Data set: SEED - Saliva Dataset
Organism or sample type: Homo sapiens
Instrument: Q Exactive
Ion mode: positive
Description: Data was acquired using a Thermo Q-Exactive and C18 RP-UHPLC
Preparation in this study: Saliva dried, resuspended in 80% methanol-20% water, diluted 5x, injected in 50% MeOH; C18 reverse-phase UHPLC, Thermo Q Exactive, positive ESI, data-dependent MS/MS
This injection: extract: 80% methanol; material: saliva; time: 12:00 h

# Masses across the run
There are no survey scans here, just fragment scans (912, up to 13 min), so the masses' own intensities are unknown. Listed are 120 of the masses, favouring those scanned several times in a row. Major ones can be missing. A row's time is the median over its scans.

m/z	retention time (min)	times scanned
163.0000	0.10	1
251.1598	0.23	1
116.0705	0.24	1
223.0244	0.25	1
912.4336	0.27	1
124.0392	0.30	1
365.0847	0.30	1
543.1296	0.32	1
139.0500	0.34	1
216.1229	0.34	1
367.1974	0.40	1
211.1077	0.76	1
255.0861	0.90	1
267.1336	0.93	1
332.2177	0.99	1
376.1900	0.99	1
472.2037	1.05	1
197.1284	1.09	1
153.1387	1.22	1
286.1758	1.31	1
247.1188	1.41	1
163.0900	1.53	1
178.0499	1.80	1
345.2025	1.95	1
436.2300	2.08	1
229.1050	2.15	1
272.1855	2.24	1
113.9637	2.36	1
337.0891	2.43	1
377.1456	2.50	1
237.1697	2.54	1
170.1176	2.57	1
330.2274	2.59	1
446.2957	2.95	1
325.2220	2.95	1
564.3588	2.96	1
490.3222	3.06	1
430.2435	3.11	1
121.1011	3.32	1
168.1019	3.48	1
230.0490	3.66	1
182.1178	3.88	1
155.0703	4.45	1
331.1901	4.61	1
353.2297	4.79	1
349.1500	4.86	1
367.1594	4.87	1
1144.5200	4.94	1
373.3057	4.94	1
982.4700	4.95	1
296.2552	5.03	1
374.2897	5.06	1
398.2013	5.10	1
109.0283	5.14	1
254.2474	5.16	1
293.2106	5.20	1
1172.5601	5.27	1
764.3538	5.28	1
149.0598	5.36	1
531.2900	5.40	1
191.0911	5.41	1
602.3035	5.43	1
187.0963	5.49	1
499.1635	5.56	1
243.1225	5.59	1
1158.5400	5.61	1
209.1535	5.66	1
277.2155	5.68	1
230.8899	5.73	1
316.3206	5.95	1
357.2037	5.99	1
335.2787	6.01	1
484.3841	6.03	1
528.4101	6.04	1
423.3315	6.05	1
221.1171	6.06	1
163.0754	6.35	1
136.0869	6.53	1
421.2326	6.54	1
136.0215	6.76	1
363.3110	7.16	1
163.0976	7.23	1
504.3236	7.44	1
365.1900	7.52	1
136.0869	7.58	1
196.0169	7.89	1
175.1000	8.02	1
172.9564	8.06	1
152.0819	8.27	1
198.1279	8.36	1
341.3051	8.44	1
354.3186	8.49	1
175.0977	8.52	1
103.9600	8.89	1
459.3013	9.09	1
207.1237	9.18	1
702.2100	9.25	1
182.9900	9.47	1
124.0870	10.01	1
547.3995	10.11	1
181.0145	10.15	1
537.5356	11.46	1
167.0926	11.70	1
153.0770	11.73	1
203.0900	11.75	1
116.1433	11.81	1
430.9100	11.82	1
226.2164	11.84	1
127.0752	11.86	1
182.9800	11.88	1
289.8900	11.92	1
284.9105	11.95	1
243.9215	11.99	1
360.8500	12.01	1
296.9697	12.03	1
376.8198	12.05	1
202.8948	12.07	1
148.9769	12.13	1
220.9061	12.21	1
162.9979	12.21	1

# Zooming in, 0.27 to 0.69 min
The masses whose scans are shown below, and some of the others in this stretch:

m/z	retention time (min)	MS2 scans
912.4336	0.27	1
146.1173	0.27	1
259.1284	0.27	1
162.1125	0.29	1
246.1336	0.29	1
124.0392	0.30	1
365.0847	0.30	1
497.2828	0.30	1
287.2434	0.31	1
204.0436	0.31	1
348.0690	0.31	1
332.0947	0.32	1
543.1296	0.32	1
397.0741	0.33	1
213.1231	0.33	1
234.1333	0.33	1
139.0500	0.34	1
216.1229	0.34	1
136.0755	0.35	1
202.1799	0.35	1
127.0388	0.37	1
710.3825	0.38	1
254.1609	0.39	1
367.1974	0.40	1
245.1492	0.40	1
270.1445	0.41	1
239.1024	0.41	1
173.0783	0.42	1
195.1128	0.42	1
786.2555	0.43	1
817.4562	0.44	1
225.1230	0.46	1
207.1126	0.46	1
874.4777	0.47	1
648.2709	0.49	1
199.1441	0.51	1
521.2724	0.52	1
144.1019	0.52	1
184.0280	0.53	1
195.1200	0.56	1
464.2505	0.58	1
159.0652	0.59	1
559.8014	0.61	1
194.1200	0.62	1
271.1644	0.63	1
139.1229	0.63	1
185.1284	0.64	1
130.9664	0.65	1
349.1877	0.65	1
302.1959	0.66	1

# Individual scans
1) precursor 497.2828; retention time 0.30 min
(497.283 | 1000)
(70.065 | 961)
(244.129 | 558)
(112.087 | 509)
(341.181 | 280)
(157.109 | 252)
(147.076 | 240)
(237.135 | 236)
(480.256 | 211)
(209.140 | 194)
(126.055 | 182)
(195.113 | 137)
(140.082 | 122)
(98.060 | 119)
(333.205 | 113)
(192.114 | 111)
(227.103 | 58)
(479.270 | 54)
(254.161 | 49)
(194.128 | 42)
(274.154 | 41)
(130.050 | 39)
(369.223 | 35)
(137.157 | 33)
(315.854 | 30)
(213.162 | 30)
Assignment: Ion C21H37N8O6+, likely [M+H]+ of C21H36N8O6; structure open. Estimated probability 1.00. Likely class: Polypeptides.
Peak assignments: 497.283 C21H37N8O6+ (precursor); 480.256 C21H34N7O6+ (NH3 lost); 341.181 C15H25N4O5+ (C6H12N4O lost); 274.154 C15H20N3O2+; 244.129 C10H18N3O4+; 237.135 C11H17N4O2+; 209.140 C10H17N4O+; 195.113 C10H15N2O2+; 194.128 C10H16N3O+; 192.114 C10H14N3O+; 157.109 C6H13N4O+; 147.076 C5H11N2O3+; 140.082 C6H10N3O+; 130.050 C5H8NO3+; 126.055 C6H8NO2+; 112.087 C5H10N3+; 98.060 C5H8NO+; 70.065 C4H8N+

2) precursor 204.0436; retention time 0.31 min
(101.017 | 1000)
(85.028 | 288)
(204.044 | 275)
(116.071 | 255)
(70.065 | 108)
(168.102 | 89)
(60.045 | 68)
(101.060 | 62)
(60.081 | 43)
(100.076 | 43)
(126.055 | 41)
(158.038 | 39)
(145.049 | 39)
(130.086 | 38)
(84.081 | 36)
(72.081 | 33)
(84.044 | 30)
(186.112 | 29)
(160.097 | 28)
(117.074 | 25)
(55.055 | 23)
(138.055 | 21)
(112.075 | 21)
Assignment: C6H10N3O3S+ fits the precursor's mass; [M+H]+ of C6H9N3O3S. Structure not assigned.
Peak assignments: 204.044 C6H10N3O3S+ (precursor); 126.055 C6H8NO2+ (H2N2OS lost); 116.071 C5H10NO2+ (CN2OS lost); 101.060 C5H9O2+ (CHN3OS lost); 101.017 C3H5N2S+ (C3H5NO3 lost); 100.076 C5H10NO+ (CN2O2S lost); 85.028 C4H5O2+ (C2H5N3OS lost); 70.065 C4H8N+ (C2H2N2O3S lost); 60.081 C3H10N+ (C3N2O3S lost); 60.045 C2H6NO+ (C4H4N2O2S lost)

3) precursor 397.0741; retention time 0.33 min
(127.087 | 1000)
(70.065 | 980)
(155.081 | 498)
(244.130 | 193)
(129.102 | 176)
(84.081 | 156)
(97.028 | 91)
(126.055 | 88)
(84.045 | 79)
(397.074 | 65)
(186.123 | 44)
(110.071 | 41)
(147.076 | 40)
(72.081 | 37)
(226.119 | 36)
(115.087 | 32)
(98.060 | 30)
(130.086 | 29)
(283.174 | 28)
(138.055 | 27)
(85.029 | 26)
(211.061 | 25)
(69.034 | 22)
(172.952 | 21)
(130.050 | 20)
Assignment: Low-mass fragments fit 155.081 C7H11N2O2+, 129.102 C6H13N2O+, 127.087 C6H11N2O+, 126.055 C6H8NO2+, 97.028 C5H5O2+, 84.081 C5H10N+, 84.045 C4H6NO+, 70.065 C4H8N+. Ranked ion formulas (unconfirmed): C14H17N6O4S2+, score 0.10. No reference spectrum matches.

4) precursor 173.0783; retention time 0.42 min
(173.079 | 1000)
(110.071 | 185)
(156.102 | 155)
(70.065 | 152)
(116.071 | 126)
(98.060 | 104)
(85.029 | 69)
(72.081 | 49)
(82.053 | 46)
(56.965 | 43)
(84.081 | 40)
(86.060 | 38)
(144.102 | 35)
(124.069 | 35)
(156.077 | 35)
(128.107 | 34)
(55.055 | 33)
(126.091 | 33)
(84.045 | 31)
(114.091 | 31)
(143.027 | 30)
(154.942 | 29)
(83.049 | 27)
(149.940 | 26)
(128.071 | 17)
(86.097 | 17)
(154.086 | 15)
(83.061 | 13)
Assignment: Low-mass fragments fit 156.077 C6H10N3O2+, 128.071 C6H10NO2+, 116.071 C5H10NO2+, 110.071 C5H8N3+, 98.060 C5H8NO+, 83.061 C4H7N2+, 70.065 C4H8N+. Formula: undetermined. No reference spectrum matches.

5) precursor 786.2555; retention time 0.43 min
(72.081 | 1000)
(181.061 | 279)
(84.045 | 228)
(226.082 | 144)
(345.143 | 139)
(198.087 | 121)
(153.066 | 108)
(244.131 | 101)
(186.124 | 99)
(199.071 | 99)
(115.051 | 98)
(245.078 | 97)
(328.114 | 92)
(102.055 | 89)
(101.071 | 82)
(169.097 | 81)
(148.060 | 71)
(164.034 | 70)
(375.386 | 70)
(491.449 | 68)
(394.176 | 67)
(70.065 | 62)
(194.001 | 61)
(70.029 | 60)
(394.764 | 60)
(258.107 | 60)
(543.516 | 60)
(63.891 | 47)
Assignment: Low-mass fragments fit 169.097 C8H13N2O2+, 153.066 C7H9N2O2+, 115.051 C4H7N2O2+, 102.055 C4H8NO2+, 101.071 C4H9N2O+, 84.045 C4H6NO+, 72.081 C4H10N+, 70.065 C4H8N+, 70.029 C3H4NO+. Formula: undetermined. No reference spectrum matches.

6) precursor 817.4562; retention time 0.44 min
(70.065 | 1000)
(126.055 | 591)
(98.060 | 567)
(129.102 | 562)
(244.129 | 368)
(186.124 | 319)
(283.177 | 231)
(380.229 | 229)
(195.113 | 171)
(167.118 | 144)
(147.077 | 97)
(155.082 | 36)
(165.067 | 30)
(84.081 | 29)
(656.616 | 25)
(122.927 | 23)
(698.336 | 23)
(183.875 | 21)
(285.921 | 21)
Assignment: Ion formula probably C38H61N10O10+. Estimated probability 0.90. Likely class: Polypeptides.
Peak assignments: 283.177 C13H23N4O3+; 244.129 C10H18N3O4+; 195.113 C10H15N2O2+; 186.124 C8H16N3O2+; 167.118 C9H15N2O+; 147.077 C5H11N2O3+; 129.102 C6H13N2O+; 126.055 C6H8NO2+; 98.060 C5H8NO+; 70.065 C4H8N+

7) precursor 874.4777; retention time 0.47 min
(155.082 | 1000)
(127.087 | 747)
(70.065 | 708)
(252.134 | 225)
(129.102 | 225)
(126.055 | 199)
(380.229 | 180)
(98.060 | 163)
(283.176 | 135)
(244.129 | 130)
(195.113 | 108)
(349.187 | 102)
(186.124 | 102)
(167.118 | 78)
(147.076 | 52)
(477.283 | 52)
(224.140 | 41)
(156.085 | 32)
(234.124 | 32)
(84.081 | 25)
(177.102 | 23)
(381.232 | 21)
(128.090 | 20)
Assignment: Ion C40H64N11O11+, likely [M+H]+ of C40H63N11O11; structure open. Estimated probability 0.86. Likely class: Polypeptides.
Ranked candidates for C40H63N11O11 [M+H]+: NCCCCC(NC(=O)CNC(=O)C1CCCN1C(=O)C1CCCN1C(=O)C1CCCN1C(=O)C1CCCN1C(=O)CN)C(=O)N1CCCC1C(=O)NC(CCC(N)=O)C(=O)O (in silico): 0.14; none of these: 0.86
Peak assignments: 252.134 C12H18N3O3+; 244.129 C10H18N3O4+; 224.140 C11H18N3O2+; 195.113 C10H15N2O2+; 186.124 C8H16N3O2+; 167.118 C9H15N2O+; 155.082 C7H11N2O2+; 147.076 C5H11N2O3+; 129.102 C6H13N2O+; 127.087 C6H11N2O+; 126.055 C6H8NO2+; 98.060 C5H8NO+; 70.065 C4H8N+

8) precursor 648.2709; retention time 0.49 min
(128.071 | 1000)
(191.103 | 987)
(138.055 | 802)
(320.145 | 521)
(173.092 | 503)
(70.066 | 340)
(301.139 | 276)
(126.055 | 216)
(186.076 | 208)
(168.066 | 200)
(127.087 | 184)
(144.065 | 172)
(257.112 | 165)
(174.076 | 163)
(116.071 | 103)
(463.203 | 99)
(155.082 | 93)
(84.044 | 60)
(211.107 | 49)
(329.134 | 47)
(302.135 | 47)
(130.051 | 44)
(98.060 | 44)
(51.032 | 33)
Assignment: Ion C26H42N5O14+, likely [M+H]+ of C26H41N5O14; structure open. Estimated probability 0.79.
Ranked candidates: CC(=O)NC1C2OCC(O2)C(O)C1OC(C)C(=O)NC(C)C(=O)NC(CCC(=O)NC(CCCC(N)C(=O)O)C(=O)O)C(=O)O as [M+H]+: 0.21; CC(=O)NC1C(O)OC(CO)C(O)C1OC(C)C(=O)NC(C)C(=O)NC(CCC(=O)NC(CCCC(N)C(=O)O)C(=O)O)C(=O)O as [M+H-H2O]+: 0.13; none of these: 0.66
Peak assignments: 320.145 C12H22N3O7+; 302.135 C12H20N3O6+; 301.139 C13H21N2O6+; 257.112 C9H15N5O4+•; 211.107 C10H15N2O3+; 191.103 C7H15N2O4+; 186.076 C8H12NO4+; 174.076 C7H12NO4+; 173.092 C7H13N2O3+; 168.066 C8H10NO3+; 155.082 C7H11N2O2+; 144.065 C6H10NO3+; 138.055 C7H8NO2+; 130.051 C5H8NO3+; 128.071 C6H10NO2+; 127.087 C6H11N2O+; 126.055 C6H8NO2+; 116.071 C5H10NO2+; 98.060 C5H8NO+; 84.044 C4H6NO+; 70.066 C4H8N+

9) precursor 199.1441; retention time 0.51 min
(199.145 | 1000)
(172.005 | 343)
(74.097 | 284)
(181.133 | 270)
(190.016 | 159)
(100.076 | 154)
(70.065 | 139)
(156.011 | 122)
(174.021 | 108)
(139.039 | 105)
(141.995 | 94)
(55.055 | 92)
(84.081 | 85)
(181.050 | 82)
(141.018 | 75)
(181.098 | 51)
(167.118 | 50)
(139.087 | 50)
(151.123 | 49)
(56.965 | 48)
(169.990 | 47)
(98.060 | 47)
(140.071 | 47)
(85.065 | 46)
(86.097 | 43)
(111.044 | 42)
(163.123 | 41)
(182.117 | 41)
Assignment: Ion formula probably C10H19N2O2+. Estimated probability 0.78.
Peak assignments: 199.145 C10H19N2O2+ (precursor); 182.117 C10H16NO2+ (NH3 lost); 181.133 C10H17N2O+ (H2O lost); 167.118 C9H15N2O+ (CH4O lost); 163.123 C10H15N2+ (2 H2O lost); 151.123 C9H15N2+ (CH4O2 lost); 140.071 C7H10NO2+ (C3H9N lost); 139.087 C7H11N2O+ (C3H8O lost); 111.044 C6H7O2+ (C4H12N2 lost); 100.076 C5H10NO+ (C5H9NO lost); 98.060 C5H8NO+ (C5H11NO lost); 86.097 C5H12N+ (C5H7NO2 lost); 85.065 C5H9O+ (C5H10N2O lost); 84.081 C5H10N+ (C5H9NO2 lost); 74.097 C4H12N+ (C6H7NO2 lost); 70.065 C4H8N+ (C6H11NO2 lost); 55.055 C4H7+ (C6H12N2O2 lost)

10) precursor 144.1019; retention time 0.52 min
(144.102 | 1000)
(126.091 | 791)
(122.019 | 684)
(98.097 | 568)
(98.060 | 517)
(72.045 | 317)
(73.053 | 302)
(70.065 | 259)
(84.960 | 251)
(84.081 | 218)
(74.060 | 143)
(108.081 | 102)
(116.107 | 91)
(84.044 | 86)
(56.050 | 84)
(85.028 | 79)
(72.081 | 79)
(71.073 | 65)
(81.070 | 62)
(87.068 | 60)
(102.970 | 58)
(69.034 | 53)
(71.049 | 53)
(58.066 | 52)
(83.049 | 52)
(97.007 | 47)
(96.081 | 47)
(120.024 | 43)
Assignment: The ion is C7H14NO2+. Estimated probability 0.96.
Peak assignments: 144.102 C7H14NO2+ (precursor); 126.091 C7H12NO+ (H2O lost); 116.107 C6H14NO+ (CO lost); 108.081 C7H10N+ (2 H2O lost); 98.097 C6H12N+ (CH2O2 lost); 98.060 C5H8NO+ (C2H6O lost); 96.081 C6H10N+ (CH4O2 lost); 85.028 C4H5O2+ (C3H9N lost); 84.081 C5H10N+ (C2H4O2 lost); 84.044 C4H6NO+ (C3H8O lost); 83.049 C5H7O+ (C2H7NO lost); 81.070 C6H9+ (CH5NO2 lost); 74.060 C3H8NO+ (C4H6O lost); 72.081 C4H10N+ (C3H4O2 lost); 72.045 C3H6NO+ (C4H8O lost); 71.049 C4H7O+ (C3H7NO lost); 70.065 C4H8N+ (C3H6O2 lost); 69.034 C4H5O+ (C3H9NO lost); 58.066 C3H8N+ (C4H6O2 lost); 56.050 C3H6N+ (C4H8O2 lost)

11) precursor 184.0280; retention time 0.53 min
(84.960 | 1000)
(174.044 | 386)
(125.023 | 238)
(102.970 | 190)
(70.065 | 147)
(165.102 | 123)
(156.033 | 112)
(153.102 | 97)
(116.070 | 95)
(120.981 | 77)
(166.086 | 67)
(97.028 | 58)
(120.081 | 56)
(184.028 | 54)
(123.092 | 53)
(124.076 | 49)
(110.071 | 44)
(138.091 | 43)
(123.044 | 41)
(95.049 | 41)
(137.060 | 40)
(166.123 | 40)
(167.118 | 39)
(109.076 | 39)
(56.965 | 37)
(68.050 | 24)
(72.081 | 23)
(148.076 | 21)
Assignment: Reads as inorganic or metal-containing ion. Estimated probability 0.80.

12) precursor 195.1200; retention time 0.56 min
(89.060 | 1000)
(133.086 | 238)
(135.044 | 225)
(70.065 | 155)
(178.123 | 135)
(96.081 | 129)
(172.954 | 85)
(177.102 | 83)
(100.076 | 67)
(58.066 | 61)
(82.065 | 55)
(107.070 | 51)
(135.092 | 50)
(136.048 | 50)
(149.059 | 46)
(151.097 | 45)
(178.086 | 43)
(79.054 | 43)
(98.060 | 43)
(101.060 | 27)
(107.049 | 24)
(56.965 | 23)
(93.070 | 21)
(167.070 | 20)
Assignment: Low-mass fragments fit 100.076 C5H10NO+, 96.081 C6H10N+, 82.065 C5H8N+, 70.065 C4H8N+. Formula: undetermined. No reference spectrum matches.

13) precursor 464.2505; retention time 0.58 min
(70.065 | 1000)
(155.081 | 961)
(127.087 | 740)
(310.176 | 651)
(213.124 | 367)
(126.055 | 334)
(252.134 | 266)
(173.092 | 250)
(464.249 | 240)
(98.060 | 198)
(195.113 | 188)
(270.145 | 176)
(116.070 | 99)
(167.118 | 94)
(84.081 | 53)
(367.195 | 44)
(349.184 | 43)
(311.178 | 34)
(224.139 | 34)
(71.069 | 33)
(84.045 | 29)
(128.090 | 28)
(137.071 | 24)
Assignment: [M+H]+ of C22H33N5O6; probably NCC(=O)N1CCCC1C(=O)N1CCCC1C(=O)N1CCCC1C(=O)N1CCCC1C(=O)O or a near isomer. Estimated probability 0.75. Likely class: Polypeptides.
Peak assignments: 464.249 C22H34N5O6+ (precursor); 310.176 C15H24N3O4+ (C7H10N2O2 lost); 270.145 C12H20N3O4+ (C10H14N2O2 lost); 252.134 C12H18N3O3+; 213.124 C10H17N2O3+; 195.113 C10H15N2O2+; 173.092 C7H13N2O3+; 167.118 C9H15N2O+; 155.081 C7H11N2O2+; 127.087 C6H11N2O+; 126.055 C6H8NO2+; 116.070 C5H10NO2+; 98.060 C5H8NO+; 84.081 C5H10N+; 70.065 C4H8N+

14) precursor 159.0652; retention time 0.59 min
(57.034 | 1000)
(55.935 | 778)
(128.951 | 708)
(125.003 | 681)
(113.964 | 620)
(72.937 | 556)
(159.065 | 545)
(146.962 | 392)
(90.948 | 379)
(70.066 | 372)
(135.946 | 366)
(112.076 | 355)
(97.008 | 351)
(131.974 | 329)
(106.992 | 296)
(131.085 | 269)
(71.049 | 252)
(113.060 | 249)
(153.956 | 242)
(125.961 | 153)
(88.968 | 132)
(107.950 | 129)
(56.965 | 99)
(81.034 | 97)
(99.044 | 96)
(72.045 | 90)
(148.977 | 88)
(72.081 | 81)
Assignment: Losses from the precursor: CH2O2 to 113.060. Low-mass fragments fit 113.060 C6H9O2+, 99.044 C5H7O2+, 81.034 C5H5O+, 71.049 C4H7O+, 57.034 C3H5O+. Formula: undetermined. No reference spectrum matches.

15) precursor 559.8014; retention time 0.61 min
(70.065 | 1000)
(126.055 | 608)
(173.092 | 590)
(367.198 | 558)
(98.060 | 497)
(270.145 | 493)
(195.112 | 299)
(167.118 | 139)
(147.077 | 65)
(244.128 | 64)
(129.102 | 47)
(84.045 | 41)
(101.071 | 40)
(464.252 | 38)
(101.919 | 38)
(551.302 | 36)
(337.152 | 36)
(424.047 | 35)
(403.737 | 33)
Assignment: Low-mass fragments fit 173.092 C7H13N2O3+, 167.118 C9H15N2O+, 147.077 C5H11N2O3+, 126.055 C6H8NO2+, 98.060 C5H8NO+, 70.065 C4H8N+. Formula: undetermined. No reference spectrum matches.

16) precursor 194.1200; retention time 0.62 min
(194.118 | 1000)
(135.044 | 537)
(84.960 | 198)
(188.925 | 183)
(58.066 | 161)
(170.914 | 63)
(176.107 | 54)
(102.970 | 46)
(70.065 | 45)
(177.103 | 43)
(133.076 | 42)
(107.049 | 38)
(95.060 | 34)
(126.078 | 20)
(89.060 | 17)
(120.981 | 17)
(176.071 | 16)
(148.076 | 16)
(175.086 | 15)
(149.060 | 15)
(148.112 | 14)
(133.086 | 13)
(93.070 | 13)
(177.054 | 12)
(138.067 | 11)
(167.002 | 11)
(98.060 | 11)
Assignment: Low-mass fragments fit 58.066 C3H8N+. Formula: undetermined. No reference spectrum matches.

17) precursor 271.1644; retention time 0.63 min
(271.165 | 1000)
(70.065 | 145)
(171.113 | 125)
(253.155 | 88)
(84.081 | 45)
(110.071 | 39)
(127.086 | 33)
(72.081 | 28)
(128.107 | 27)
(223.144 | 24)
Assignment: Ion formula probably C13H23N2O4+. Estimated probability 0.74.
Peak assignments: 271.165 C13H23N2O4+ (precursor); 253.155 C13H21N2O3+ (H2O lost); 223.144 C12H19N2O2+ (CH4O2 lost); 171.113 C8H15N2O2+ (C5H8O2 lost); 128.107 C7H14NO+ (C6H9NO3 lost); 127.086 C6H11N2O+ (C7H12O3 lost); 84.081 C5H10N+ (C8H13NO4 lost); 72.081 C4H10N+ (C9H13NO4 lost); 70.065 C4H8N+

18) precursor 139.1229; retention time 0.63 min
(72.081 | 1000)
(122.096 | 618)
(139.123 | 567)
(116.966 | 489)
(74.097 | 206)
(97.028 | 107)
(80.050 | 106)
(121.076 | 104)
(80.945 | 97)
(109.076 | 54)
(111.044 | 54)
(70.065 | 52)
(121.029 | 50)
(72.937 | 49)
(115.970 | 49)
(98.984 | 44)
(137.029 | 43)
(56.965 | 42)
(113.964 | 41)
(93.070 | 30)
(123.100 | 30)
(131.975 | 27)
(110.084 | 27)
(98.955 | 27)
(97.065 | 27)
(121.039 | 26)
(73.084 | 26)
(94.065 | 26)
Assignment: The ion is C8H15N2+. Estimated probability 0.99.
Peak assignments: 139.123 C8H15N2+ (precursor); 122.096 C8H12N+ (NH3 lost); 109.076 C6H9N2+ (C2H6 lost); 80.050 C5H6N+ (C3H9N lost); 74.097 C4H12N+ (C4H3N lost); 72.081 C4H10N+ (C4H5N lost); 70.065 C4H8N+ (C4H7N lost)

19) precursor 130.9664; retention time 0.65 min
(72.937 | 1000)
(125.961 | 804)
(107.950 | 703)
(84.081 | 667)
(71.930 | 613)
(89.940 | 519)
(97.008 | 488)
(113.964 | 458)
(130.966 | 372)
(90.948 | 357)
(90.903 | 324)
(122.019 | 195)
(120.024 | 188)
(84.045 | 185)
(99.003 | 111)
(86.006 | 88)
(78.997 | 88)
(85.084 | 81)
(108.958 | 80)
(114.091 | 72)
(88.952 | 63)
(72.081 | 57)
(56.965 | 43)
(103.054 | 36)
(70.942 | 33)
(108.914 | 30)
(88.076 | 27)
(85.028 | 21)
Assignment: Reads as inorganic or metal-containing ion. Estimated probability 0.80.

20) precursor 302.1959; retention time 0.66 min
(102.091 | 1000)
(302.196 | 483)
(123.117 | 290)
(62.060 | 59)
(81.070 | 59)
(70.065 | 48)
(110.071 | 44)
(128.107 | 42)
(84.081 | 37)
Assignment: Tentatively CC1(C)CC(OC(=O)CCC(=O)O)CC(C)(C)N1CCO (C15H27NO5, [M+H]+). Estimated probability 0.65.
Ranked candidates for C15H27NO5 [M+H]+: CC1(C)CC(OC(=O)CCC(=O)O)CC(C)(C)N1CCO: 0.65; CC1(C)CC(O)CC(C)(C)N1CCOC(=O)CCC(=O)O: 0.05; CCON1C(C)(C)CC(OC(=O)CCC(=O)O)CC1(C)C: 0.04; CC(O)N1C(C)(C)CC(OC(=O)CCC(=O)O)CC1(C)C: 0.03; none of these: 0.23
Peak assignments: 302.196 C15H28NO5+ (precursor); 128.107 C7H14NO+ (C8H14O4 lost); 123.117 C9H15+ (C6H13NO5 lost); 102.091 C5H12NO+; 81.070 C6H9+; 70.065 C4H8N+; 62.060 C2H8NO+

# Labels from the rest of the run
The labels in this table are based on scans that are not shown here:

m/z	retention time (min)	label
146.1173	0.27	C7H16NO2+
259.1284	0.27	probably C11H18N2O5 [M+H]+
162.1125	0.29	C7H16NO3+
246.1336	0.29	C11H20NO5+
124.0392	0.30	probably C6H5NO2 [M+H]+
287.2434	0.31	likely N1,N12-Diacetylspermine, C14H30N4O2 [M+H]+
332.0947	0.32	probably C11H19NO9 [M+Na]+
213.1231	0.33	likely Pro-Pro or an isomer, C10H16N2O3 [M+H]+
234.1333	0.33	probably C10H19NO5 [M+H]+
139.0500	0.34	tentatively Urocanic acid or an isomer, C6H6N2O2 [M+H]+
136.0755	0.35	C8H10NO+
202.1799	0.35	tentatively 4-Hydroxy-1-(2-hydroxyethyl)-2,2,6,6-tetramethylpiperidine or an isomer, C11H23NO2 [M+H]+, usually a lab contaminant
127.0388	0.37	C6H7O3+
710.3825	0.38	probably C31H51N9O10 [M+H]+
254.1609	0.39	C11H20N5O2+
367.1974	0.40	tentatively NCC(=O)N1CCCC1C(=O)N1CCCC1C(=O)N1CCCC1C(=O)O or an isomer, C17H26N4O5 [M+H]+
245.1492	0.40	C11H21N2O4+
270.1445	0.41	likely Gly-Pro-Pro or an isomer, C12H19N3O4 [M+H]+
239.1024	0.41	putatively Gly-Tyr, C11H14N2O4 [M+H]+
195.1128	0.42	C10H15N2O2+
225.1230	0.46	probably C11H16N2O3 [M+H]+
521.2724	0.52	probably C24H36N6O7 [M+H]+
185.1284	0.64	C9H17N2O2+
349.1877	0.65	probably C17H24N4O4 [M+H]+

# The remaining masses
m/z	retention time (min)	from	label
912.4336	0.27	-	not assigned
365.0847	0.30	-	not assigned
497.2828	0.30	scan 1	probably C21H36N8O6 [M+H]+
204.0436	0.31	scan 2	probably C6H9N3O3S [M+H]+
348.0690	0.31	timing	probably [M+K]+ of the molecule that gives 332.0947 (C11H19NO9)
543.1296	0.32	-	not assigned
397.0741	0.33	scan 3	not assigned
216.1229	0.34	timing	probably [M+H-H2O]+ of the molecule that gives 234.1333 (C10H19NO5)
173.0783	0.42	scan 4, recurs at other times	not assigned (perhaps background, or a peak's tail)
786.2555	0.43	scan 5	not assigned
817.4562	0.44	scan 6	tentatively C38H61N10O10+
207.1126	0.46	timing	probably [M+H-H2O]+ of the molecule that gives 225.1230 (C11H16N2O3)
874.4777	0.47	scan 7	probably C40H63N11O11 [M+H]+
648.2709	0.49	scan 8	probably C26H41N5O14 [M+H]+
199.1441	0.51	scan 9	tentatively C10H19N2O2+
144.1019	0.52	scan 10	C7H14NO2+
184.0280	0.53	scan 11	probably an inorganic or metal-containing ion
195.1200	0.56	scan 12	not assigned
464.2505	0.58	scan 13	likely NCC(=O)N1CCCC1C(=O)N1CCCC1C(=O)N1CCCC1C(=O)N1CCCC1C(=O)O or an isomer, C22H33N5O6 [M+H]+
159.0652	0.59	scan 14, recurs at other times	not assigned (perhaps background, or a peak's tail)
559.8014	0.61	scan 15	not assigned
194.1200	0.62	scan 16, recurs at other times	not assigned (perhaps background, or a peak's tail)
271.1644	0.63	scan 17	tentatively C13H23N2O4+
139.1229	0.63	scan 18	C8H15N2+
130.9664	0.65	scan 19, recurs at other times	probably an inorganic or metal-containing ion (perhaps background, or a peak's tail)
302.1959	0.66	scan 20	tentatively CC1(C)CC(OC(=O)CCC(=O)O)CC(C)(C)N1CCO, C15H27NO5 [M+H]+, usually a lab contaminant

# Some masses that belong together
- At 0.32 min, 2 masses probably come from one molecule, C11H19NO9: 332.0947 [M+Na]+ and 348.0690 [M+K]+.
- At 0.33 min, 2 masses probably come from one molecule, C10H19NO5: 234.1333 [M+H]+ and 216.1229 [M+H-H2O]+.
- At 0.46 min, 2 masses probably come from one molecule, C11H16N2O3: 225.1230 [M+H]+ and 207.1126 [M+H-H2O]+.